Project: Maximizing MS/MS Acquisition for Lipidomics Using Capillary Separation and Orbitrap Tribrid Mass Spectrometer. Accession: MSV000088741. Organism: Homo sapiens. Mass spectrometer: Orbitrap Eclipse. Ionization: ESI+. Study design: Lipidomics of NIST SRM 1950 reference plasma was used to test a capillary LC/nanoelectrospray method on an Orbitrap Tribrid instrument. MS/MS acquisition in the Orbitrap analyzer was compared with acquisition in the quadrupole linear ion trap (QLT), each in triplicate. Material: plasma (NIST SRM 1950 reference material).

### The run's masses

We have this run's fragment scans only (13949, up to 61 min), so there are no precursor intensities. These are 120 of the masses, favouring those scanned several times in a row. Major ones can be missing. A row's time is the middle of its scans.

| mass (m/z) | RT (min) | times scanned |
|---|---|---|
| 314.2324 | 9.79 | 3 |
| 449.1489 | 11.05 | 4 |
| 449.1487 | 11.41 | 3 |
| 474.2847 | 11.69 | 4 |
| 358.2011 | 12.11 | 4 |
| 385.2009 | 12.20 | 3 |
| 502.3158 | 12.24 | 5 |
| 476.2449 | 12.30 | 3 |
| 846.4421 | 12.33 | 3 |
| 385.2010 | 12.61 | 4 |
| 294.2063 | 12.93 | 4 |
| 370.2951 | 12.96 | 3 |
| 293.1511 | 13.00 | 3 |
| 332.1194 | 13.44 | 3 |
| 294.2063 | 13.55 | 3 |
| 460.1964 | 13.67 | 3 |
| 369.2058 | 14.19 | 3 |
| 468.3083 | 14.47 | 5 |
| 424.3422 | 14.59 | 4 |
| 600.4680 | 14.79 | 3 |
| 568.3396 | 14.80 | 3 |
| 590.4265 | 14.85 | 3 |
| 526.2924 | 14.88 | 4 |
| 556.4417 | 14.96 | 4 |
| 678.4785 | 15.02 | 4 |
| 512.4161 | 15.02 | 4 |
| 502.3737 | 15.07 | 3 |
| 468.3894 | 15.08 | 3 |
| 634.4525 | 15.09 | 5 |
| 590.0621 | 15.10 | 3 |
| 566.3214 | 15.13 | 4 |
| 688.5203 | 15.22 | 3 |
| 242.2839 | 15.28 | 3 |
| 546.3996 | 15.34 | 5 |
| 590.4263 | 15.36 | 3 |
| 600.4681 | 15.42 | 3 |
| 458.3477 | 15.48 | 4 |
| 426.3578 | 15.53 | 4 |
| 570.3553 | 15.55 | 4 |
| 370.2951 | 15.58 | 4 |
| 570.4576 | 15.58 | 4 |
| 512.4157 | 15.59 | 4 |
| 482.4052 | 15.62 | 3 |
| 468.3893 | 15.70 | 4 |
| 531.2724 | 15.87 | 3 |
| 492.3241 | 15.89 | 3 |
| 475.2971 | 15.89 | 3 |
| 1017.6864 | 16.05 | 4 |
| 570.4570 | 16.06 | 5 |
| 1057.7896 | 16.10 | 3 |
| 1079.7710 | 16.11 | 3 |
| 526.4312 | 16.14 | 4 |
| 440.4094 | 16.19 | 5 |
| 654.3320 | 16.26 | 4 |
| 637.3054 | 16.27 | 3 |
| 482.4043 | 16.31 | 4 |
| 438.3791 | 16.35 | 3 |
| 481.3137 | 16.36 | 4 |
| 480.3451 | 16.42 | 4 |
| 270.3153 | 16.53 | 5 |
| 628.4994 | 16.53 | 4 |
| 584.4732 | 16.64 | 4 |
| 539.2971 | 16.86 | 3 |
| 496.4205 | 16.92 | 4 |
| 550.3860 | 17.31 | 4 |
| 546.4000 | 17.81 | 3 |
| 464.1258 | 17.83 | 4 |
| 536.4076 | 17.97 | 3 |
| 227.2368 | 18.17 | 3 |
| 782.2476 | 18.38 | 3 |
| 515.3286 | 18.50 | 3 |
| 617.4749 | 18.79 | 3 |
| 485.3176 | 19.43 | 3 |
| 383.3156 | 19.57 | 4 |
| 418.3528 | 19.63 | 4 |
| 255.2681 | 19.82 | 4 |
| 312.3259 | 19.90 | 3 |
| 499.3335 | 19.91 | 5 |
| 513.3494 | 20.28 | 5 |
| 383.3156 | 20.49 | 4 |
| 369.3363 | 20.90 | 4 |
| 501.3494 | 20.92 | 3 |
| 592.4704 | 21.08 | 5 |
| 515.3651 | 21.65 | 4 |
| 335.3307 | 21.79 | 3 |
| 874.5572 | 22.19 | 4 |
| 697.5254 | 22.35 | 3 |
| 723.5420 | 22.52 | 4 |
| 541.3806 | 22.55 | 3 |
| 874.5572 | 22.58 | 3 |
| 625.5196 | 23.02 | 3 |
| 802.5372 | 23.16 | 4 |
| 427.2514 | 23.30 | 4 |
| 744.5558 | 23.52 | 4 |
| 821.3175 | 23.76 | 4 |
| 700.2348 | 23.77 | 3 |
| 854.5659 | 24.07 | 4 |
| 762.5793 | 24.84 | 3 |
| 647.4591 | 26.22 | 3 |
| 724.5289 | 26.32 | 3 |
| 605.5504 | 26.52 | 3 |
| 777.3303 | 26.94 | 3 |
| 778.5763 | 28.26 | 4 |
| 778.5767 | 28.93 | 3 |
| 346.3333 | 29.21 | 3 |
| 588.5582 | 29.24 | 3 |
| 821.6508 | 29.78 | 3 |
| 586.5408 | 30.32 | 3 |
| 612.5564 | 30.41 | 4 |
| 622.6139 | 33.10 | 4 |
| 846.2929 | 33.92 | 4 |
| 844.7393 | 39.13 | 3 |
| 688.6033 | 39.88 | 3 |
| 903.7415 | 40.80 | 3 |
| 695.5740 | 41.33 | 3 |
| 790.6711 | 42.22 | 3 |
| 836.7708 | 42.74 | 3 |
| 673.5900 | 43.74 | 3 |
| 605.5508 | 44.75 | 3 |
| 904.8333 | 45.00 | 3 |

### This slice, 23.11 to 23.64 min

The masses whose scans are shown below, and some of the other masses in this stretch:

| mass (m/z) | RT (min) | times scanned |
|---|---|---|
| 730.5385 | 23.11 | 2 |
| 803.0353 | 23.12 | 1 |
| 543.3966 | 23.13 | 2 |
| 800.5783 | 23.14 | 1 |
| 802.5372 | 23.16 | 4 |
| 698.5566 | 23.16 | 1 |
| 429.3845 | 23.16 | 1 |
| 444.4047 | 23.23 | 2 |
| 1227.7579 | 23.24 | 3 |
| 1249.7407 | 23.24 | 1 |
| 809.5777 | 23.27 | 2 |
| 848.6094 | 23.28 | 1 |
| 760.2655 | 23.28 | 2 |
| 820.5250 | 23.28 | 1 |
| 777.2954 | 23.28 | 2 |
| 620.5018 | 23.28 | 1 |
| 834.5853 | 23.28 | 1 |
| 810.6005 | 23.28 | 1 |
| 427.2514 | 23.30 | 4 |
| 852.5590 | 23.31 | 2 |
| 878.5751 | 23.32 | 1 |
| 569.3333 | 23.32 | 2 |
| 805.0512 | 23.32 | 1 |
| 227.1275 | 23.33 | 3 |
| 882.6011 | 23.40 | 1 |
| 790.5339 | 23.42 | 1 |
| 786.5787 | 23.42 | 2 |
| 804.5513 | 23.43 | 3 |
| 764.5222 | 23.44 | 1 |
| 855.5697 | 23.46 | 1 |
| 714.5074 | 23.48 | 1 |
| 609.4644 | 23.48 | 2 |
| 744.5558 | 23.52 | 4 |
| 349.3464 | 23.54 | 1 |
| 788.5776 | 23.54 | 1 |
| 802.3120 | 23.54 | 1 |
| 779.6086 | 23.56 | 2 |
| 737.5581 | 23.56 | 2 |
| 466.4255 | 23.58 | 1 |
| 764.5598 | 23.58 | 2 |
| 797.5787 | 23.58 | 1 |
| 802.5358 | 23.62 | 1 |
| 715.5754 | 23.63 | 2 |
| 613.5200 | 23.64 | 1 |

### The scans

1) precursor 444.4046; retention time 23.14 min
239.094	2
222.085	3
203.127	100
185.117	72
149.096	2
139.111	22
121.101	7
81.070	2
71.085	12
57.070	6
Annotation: The ion is C26H54NO4+. Likely class: Fatty Acyls.
Annotated peaks: 57.070 C4H9+ | 71.085 C5H11+ | 121.101 C9H13+ | 139.111 C9H15O+ | 185.117 C10H17O3+ | 203.127 C10H19O4+

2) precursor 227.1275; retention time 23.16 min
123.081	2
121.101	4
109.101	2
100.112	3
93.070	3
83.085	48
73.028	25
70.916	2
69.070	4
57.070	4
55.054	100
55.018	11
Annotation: Likely formula C12H18O4 ([M+H]+, ion C12H19O4+).
Annotated peaks: 55.018 C3H3O+ | 55.054 C4H7+ | 69.070 C5H9+ | 73.028 C3H5O2+ | 83.085 C6H11+
Candidates for C12H18O4 [M+H]+, with the chance of each: 49% 1,6-Bis(acryloyloxy)hexane, C=CC(=O)OCCCCCCOC(=O)C=C | 7% (3-methyl-5-prop-2-enoyloxypentyl) prop-2-enoate, C=CC(=O)OCCC(C)CCOC(=O)C=C | 4% 2-prop-2-enoyloxyhexyl prop-2-enoate, C=CC(=O)OCC(CCCC)OC(=O)C=C | 4% 5-prop-2-enoyloxyhexyl prop-2-enoate, C=CC(=O)OCCCCC(C)OC(=O)C=C | 36% something else

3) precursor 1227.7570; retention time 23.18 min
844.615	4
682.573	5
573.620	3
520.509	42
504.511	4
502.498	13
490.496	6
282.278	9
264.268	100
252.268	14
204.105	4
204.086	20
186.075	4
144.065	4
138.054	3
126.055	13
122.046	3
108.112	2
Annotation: Likely formula C60H110N2O23 ([M+H]+, ion C60H111N2O23+).
Annotated peaks: 126.055 C6H8NO2+ | 144.065 C6H10NO3+ | 204.086 C8H14NO5+ | 252.268 C17H34N+ | 264.268 C18H34N+ | 282.278 C18H36NO+ | 490.496 C33H64NO+ | 502.498 C34H64NO+ | 504.511 C34H66NO+ | 844.615 C46H86NO12+
Candidates for C60H110N2O23 [M+H]+, with the chance of each: 22% Gb4Cer d18:1/16:0, CCCCCCCCCCCCCC=CC(O)C(COC1OC(CO)C(OC2OC(CO)C(OC3OC(CO)C(O)C(OC4OC(CO)C(O)C(O)C4NC(C)=O)C3O)C(O)C2O)C(O)C1O)NC(=O)CCCCCCCCCCCCCCC | 4% iGb4Cer d18:1/16:0, CCCCCCCCCCCCCC=CC(O)C(COC1OC(CO)C(OC2OC(CO)C(O)C(OC3OC(CO)C(O)C(OC4OC(CO)C(O)C(O)C4NC(C)=O)C3O)C2O)C(O)C1O)NC(=O)CCCCCCCCCCCCCCC | 4% CCCCCCCCCCCCCC=CC(O)C(COC1OC(CO)C(OC2OC(CO)C(OC3OC(CO)C(O)C(O)C3NC(C)=O)C(OC3OC(CO)C(O)C(O)C3O)C2O)C(O)C1O)NC(=O)CCCCCCCCCCCCCCC | 4% CCCCCCCCCCCCCC=CC(O)C(COC1OC(CO)C(OC2OC(COC3OC(CO)C(O)C(O)C3NC(C)=O)C(O)C(OC3OC(CO)C(O)C(O)C3O)C2O)C(O)C1O)NC(=O)CCCCCCCCCCCCCCC | 66% something else

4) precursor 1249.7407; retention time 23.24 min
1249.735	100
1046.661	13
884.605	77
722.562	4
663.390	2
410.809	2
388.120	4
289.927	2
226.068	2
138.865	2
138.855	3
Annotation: Comes out with scan 3, and the two masses fit one molecule, C60H110N2O23, as [M+H]+ there and [M+Na]+ here. Tentatively CCCCCCCCCCCCCC=CC(O)C(COC1OC(CO)C(OC2OC(CO)C(OC3OC(CO)C(O)C(O)C3NC(C)=O)C(OC3OC(CO)C(O)C(O)C3O)C2O)C(O)C1O)NC(=O)CCCCCCCCCCCCCCC or a related isomer (C60H110N2O23, [M+Na]+).
Annotated peaks: 388.120 C14H23NNaO10+ | 1046.661 C54H96NO18+ | 1249.735 C60H110N2NaO23+ (precursor)

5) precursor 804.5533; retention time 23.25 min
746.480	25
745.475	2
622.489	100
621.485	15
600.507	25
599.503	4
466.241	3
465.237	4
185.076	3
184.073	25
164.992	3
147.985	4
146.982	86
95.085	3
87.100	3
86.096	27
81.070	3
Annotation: Best ion formula, uncertain: C44H80NNaO8P+.
Annotated peaks: 86.096 C5H12N+ | 146.982 C2H5NaO4P+ | 600.507 C33H72NNaO4P+

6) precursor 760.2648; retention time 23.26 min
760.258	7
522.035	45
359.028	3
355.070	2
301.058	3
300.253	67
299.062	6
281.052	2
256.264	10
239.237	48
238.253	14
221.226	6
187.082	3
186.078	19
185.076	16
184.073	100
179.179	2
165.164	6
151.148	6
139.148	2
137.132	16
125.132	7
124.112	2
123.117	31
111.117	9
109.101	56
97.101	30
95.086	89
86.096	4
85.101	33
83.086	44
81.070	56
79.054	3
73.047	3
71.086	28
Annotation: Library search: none. No formula scored well. Small ions: 165.164 C12H21+, 151.148 C11H19+, 137.132 C10H17+, 125.132 C9H17+, 123.117 C9H15+, 111.117 C8H15+, 109.101 C8H13+, 97.101 C7H13+, 95.086 C7H11+, 85.101 C6H13+, 83.086 C6H11+, 81.070 C6H9+, 71.086 C5H11+.

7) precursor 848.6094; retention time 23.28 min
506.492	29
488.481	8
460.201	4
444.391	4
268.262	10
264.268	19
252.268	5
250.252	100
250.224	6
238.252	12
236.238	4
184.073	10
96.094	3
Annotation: Likely formula C45H85NO13 ([M+H]+, ion C45H86NO13+).
Annotated peaks: 238.252 C16H32N+ | 250.252 C17H32N+ | 252.268 C17H34N+ | 264.268 C18H34N+ | 268.262 C17H34NO+ | 488.481 C33H62NO+ | 506.492 C33H64NO2+

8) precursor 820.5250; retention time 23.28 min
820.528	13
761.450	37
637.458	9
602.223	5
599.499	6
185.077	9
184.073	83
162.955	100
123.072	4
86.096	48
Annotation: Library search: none. No formula scored well. Neutral losses: C3H9N to 761.450. Small ions: 86.096 C5H12N+.

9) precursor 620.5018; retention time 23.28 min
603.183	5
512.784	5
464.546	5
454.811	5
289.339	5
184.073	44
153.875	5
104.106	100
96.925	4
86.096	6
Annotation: Lipid LPC O-26:1 (C34H70NO6P, [M+H]+); chains and positions are not fixed.
Annotated peaks: 86.096 C5H12N+ | 104.106 C5H14NO+ | 184.073 C5H15NO4P+

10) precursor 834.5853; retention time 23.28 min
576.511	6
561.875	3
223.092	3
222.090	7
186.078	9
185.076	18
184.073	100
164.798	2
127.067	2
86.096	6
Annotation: Best ion formula, uncertain: C44H85NO11P+.
Annotated peaks: 86.096 C5H12N+ | 184.073 C5H15NO4P+ | 576.511 C33H71NO4P+

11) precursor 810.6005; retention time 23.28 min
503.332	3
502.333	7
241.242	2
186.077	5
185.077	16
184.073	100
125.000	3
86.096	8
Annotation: phosphatidylcholine; PC 38:4; C46H84NO8P; [M+H]+.
Annotated peaks: 86.096 C5H12N+ | 184.073 C5H15NO4P+

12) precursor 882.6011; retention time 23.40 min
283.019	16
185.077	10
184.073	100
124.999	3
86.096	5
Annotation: PC 44:10, C52H84NO8P, [M+H]+; phosphatidylcholine by its class-specific fragments.
Annotated peaks: 86.096 C5H12N+ | 184.073 C5H15NO4P+

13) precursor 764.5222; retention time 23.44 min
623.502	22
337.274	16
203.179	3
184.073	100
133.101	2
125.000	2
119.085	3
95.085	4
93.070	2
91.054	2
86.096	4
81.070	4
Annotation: The ion is C43H75NO8P+.
Annotated peaks: 95.085 C7H11+ | 184.073 C5H15NO4P+ | 337.274 C21H37O3+ | 623.502 C41H67O4+

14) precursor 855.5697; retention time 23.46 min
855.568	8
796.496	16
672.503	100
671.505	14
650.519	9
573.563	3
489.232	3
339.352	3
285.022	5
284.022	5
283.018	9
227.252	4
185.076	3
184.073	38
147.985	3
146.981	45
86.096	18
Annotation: Best ion formula, uncertain: C48H82NNaO8P+. What was isolated is the M+1 isotope of that ion.

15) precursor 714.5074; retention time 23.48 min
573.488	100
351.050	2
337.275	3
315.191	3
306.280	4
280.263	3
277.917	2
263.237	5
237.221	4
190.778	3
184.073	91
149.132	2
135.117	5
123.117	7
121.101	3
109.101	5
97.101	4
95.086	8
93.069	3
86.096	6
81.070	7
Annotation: The ion is C39H73NO8P+.
Annotated peaks: 81.070 C6H9+ | 86.096 C5H12N+ | 95.086 C7H11+ | 109.101 C8H13+ | 123.117 C9H15+ | 135.117 C10H15+ | 184.073 C5H15NO4P+ | 237.221 C16H29O+ | 263.237 C18H31O+ | 573.488 C37H65O4+

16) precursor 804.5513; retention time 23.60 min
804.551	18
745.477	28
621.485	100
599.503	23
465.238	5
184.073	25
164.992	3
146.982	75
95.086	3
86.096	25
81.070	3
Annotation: Likely formula C44H80NO8P ([M+Na]+, ion C44H80NNaO8P+). Likely class: Glycerophospholipids.
Annotated peaks: 86.096 C5H12N+ | 146.982 C2H5NaO4P+ | 599.503 C39H67O4+ | 745.477 C41H71NaO8P+ (loss of C3H9N) | 804.551 C44H80NNaO8P+ (precursor)

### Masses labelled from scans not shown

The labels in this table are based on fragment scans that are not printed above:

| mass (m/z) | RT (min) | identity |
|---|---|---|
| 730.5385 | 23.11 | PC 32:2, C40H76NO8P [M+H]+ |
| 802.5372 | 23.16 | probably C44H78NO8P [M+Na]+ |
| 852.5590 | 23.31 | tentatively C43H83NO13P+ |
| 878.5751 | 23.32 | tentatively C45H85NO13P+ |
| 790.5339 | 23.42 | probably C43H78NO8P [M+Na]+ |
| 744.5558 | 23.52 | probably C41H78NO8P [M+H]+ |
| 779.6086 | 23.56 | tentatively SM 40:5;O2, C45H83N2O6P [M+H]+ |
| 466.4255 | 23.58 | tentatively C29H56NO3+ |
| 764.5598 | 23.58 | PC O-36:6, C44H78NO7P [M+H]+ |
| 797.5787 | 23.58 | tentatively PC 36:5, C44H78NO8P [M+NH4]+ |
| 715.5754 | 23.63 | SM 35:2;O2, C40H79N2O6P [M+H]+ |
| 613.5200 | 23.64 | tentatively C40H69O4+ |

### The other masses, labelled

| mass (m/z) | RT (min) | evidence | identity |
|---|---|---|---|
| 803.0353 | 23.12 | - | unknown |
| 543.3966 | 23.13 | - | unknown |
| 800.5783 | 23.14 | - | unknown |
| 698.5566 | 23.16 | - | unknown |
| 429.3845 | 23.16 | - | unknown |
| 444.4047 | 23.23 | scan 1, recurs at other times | C26H54NO4+ (perhaps background, or a peak's tail) |
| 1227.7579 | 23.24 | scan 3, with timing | probably [M+H]+ of the molecule that gives 1249.7407 (C60H110N2O23) |
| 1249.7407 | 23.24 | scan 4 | tentatively CCCCCCCCCCCCCC=CC(O)C(COC1OC(CO)C(OC2OC(CO)C(OC3OC(CO)C(O)C(O)C3NC(C)=O)C(OC3OC(CO)C(O)C(O)C3O)C2O)C(O)C1O)NC(=O)CCCCCCCCCCCCCCC or an isomer, C60H110N2O23 [M+Na]+ |
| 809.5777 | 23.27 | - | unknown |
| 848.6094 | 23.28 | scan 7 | probably C45H85NO13 [M+H]+ |
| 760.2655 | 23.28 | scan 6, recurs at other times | unknown (perhaps background, or a peak's tail) |
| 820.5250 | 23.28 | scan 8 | unknown |
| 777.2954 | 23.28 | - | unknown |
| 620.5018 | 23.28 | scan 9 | LPC O-26:1, C34H70NO6P [M+H]+ |
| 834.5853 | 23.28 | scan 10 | tentatively C44H85NO11P+ |
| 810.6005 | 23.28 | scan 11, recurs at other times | PC 38:4, C46H84NO8P [M+H]+ (perhaps background, or a peak's tail) |
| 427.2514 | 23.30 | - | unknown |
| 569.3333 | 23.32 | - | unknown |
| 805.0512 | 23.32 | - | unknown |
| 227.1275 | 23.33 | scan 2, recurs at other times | probably C12H18O4 [M+H]+ (perhaps background, or a peak's tail) |
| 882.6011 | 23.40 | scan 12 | PC 44:10, C52H84NO8P [M+H]+ |
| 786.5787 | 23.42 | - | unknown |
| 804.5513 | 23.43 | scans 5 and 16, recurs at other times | probably C44H80NO8P [M+Na]+ (perhaps background, or a peak's tail) |
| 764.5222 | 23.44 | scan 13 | C43H75NO8P+ |
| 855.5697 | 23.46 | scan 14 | perhaps an isotope peak of C48H82NNaO8P+ |
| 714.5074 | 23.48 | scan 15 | C39H73NO8P+ |
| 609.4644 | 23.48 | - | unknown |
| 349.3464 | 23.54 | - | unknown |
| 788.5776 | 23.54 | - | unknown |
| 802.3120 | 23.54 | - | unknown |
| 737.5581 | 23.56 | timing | probably [M+Na]+ of the molecule that gives 715.5754 (SM 35:2;O2) |
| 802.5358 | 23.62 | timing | probably [M+Na]+ of the molecule that gives 797.5787 (tentatively PC 36:5) |

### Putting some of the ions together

- At 23.24 min, 2 masses probably come from one molecule, tentatively CCCCCCCCCCCCCC=CC(O)C(COC1OC(CO)C(OC2OC(CO)C(OC3OC(CO)C(O)C(O)C3NC(C)=O)C(OC3OC(CO)C(O)C(O)C3O)C2O)C(O)C1O)NC(=O)CCCCCCCCCCCCCCC or an isomer (C60H110N2O23): 1249.7407 [M+Na]+ and 1227.7579 [M+H]+.
- At 23.58 min, 2 masses probably come from one molecule, tentatively PC 36:5 (C44H78NO8P): 797.5787 [M+NH4]+ and 802.5358 [M+Na]+.
- At 23.63 min, 2 masses probably come from one molecule, SM 35:2;O2 (C40H79N2O6P): 715.5754 [M+H]+ and 737.5581 [M+Na]+.